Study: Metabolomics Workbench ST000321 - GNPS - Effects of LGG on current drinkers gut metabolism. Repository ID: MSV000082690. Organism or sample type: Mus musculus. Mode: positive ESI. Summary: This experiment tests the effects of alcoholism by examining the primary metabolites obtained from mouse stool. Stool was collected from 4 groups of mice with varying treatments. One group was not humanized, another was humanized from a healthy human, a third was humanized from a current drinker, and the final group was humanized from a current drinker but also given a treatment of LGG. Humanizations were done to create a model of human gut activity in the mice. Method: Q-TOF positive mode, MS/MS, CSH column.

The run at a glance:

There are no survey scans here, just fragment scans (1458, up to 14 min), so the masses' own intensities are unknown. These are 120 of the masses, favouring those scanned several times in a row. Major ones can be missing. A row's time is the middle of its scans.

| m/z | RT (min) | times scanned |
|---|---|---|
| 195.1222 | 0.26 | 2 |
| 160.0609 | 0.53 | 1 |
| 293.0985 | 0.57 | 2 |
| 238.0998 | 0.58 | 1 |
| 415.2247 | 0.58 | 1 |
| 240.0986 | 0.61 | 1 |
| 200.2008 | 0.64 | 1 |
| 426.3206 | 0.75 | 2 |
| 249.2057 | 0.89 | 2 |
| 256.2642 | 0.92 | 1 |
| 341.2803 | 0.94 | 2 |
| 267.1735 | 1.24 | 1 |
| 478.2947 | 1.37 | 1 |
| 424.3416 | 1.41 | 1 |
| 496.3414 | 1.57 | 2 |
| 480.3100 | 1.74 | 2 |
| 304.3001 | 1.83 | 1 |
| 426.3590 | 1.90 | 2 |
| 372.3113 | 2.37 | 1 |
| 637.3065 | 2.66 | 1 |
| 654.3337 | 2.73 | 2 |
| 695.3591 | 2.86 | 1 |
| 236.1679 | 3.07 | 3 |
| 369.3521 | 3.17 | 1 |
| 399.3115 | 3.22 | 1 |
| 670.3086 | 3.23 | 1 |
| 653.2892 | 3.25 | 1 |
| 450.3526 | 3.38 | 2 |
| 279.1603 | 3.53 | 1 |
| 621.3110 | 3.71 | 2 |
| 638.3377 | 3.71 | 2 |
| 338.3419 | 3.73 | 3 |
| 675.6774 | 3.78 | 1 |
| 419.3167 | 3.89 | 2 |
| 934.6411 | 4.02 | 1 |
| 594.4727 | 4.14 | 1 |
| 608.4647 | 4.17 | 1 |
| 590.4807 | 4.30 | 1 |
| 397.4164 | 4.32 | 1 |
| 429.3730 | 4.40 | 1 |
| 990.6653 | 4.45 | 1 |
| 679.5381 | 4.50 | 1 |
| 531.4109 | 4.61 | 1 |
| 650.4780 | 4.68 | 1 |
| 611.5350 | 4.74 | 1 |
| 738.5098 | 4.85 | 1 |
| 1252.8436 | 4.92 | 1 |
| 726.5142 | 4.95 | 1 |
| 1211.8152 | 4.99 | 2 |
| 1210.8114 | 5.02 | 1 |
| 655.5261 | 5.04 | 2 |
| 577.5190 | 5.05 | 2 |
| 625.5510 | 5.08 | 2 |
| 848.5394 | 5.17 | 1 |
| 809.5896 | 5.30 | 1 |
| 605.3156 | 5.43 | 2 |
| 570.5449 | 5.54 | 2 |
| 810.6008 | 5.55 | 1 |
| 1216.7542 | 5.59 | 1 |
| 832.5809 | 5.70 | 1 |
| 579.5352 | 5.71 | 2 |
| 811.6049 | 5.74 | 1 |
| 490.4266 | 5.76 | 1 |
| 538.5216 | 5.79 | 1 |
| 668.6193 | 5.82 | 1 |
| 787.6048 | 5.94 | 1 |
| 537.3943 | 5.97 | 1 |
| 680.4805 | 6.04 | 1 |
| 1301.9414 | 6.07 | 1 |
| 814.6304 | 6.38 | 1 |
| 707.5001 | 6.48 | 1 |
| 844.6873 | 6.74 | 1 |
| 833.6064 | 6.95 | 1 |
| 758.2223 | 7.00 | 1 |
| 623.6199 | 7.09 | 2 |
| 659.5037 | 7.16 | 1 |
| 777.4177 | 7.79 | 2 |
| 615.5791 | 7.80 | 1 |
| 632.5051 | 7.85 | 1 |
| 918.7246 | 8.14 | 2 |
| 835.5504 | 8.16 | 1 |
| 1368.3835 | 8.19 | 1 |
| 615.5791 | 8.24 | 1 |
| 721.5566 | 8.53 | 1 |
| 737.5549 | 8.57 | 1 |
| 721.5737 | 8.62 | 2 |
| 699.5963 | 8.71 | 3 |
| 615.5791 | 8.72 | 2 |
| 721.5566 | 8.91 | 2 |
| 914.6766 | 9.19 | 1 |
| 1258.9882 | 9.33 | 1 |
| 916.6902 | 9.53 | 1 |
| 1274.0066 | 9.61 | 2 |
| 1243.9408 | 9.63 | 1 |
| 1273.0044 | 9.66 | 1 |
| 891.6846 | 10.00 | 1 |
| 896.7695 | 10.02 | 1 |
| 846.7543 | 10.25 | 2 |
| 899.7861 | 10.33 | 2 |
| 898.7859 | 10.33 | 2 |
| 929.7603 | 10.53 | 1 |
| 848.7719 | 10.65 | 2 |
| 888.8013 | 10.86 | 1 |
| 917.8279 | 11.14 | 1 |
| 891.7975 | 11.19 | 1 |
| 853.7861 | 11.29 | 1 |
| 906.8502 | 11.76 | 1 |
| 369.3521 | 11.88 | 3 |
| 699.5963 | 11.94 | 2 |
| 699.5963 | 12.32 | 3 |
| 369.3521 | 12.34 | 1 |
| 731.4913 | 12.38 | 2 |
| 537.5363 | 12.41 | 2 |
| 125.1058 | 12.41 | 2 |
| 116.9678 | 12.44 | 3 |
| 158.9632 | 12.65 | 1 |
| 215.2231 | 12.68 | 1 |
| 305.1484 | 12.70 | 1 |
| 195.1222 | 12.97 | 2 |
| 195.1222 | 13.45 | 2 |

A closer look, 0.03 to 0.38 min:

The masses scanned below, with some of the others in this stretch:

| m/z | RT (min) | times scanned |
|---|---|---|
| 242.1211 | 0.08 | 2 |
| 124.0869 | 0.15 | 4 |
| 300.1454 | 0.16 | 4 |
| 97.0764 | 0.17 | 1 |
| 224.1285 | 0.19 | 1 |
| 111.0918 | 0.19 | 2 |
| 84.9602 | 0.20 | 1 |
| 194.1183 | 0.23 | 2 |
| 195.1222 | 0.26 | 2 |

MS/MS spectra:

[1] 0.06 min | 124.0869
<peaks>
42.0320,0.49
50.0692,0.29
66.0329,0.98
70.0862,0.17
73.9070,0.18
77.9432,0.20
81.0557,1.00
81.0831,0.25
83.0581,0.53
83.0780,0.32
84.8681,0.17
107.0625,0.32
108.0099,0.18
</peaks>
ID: Best ion formula, uncertain: C6H10N3+. Much of the strong signal is not assigned to this ion.

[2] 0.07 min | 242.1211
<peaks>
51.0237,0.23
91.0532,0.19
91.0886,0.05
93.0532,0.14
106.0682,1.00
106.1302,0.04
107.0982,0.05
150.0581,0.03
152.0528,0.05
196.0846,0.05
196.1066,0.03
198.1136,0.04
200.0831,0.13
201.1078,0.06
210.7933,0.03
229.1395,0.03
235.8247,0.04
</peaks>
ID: Likely formula C12H19NO2S ([M+H]+, ion C12H20NO2S+).

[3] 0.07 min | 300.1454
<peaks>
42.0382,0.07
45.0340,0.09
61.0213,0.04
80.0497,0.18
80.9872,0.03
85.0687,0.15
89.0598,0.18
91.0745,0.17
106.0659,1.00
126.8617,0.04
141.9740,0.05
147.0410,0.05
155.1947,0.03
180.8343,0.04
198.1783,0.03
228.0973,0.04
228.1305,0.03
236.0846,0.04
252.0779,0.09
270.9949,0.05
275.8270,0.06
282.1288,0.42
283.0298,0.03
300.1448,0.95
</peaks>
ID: Low-mass fragments fit 91.0745 C4H11O2+, 89.0598 C4H9O2+, 80.0497 C5H6N+, 45.0340 C2H5O+.

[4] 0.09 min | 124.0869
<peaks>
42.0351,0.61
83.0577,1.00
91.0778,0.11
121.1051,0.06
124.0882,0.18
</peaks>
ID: Best ion formula, uncertain: C6H10N3+. Much of the strong signal is not assigned to this ion.

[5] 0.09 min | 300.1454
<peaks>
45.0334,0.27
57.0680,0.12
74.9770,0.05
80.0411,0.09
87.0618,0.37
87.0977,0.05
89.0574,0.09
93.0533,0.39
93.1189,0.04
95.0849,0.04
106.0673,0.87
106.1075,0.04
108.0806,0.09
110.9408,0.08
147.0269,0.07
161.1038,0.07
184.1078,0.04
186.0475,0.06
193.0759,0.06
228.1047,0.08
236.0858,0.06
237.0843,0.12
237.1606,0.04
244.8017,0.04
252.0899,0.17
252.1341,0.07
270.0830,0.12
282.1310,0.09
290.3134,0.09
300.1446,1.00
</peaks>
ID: Low-mass fragments fit 108.0806 C7H10N+, 45.0334 C2H5O+.

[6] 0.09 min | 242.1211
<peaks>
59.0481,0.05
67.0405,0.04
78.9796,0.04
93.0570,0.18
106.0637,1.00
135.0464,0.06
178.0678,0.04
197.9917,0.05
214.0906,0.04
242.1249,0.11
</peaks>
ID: Best ion formula, uncertain: C12H20NO2S+. A better scan would help confirm this.

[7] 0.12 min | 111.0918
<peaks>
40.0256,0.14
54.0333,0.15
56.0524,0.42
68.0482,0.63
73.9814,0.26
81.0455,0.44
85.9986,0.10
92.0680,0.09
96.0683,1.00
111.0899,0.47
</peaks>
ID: Composition C6H11N2+; not identified further.

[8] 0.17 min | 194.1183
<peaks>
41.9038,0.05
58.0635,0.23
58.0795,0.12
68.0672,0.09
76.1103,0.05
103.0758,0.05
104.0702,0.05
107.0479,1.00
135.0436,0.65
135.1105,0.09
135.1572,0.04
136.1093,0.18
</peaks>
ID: Precursor loses C3H9N to 135.0436. Composition C11H16NO2+; not identified further. A better scan would help confirm this.

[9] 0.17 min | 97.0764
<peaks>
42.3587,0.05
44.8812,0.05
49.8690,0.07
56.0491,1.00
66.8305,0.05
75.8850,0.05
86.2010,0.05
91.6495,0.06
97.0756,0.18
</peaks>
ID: Composition C5H9N2+; not identified further. A better scan would help confirm this.

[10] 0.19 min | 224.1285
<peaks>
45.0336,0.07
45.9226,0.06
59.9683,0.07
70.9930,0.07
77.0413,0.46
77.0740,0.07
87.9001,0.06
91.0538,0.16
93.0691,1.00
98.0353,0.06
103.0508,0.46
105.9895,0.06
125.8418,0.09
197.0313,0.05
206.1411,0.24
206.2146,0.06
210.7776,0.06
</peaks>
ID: Assigned ions: 93.0691 C7H9+, 91.0538 C7H7+, 45.0336 C2H5O+. Composition C12H18NO3+; not identified further.

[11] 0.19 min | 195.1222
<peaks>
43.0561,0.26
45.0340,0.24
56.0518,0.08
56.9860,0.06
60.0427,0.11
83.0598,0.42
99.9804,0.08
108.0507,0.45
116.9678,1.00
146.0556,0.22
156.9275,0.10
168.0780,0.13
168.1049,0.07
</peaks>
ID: Low-mass fragments fit 83.0598 C4H7N2+, 45.0340 C2H5O+.

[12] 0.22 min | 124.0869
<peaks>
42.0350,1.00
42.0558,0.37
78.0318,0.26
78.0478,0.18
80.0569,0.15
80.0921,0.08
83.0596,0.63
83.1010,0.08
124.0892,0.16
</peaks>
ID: Composition C6H10N3+; not identified further. A better scan would help confirm this.

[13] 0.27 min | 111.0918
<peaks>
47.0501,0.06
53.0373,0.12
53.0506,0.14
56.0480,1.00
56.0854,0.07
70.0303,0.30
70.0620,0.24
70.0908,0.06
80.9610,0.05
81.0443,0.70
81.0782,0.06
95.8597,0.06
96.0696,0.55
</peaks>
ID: Composition C6H11N2+; not identified further. Much of the strong signal is not assigned to this ion.

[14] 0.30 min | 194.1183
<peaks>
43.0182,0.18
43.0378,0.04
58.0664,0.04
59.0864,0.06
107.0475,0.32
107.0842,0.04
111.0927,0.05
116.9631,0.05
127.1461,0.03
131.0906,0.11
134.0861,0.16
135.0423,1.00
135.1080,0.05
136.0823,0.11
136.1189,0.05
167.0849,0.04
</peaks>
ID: Peaks explained: 59.0864 C4H11+, 43.0182 C2H3O+. Composition C11H16NO2+; not identified further. Much of the strong signal is not assigned to this ion.

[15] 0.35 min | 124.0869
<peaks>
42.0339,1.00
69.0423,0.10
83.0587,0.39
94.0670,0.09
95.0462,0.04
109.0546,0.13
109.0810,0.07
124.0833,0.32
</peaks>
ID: Composition C6H10N3+; not identified further.

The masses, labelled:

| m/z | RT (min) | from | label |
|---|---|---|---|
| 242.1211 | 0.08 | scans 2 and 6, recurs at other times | probably C12H19NO2S [M+H]+ (perhaps background, or a peak's tail) |
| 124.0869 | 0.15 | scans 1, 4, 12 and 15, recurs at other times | tentatively C6H10N3+ (the spectrum may be mixed) (perhaps background, or a peak's tail) |
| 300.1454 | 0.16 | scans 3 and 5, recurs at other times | no label (perhaps background, or a peak's tail) |
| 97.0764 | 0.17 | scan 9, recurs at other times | probably C5H9N2+ (perhaps background, or a peak's tail) |
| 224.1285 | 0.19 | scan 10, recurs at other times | probably C12H18NO3+ (perhaps background, or a peak's tail) |
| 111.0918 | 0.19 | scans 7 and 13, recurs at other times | C6H11N2+ (perhaps background, or a peak's tail) |
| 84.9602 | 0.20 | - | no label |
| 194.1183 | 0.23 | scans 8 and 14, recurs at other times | probably C11H16NO2+ (perhaps background, or a peak's tail) |
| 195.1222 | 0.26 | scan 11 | no label |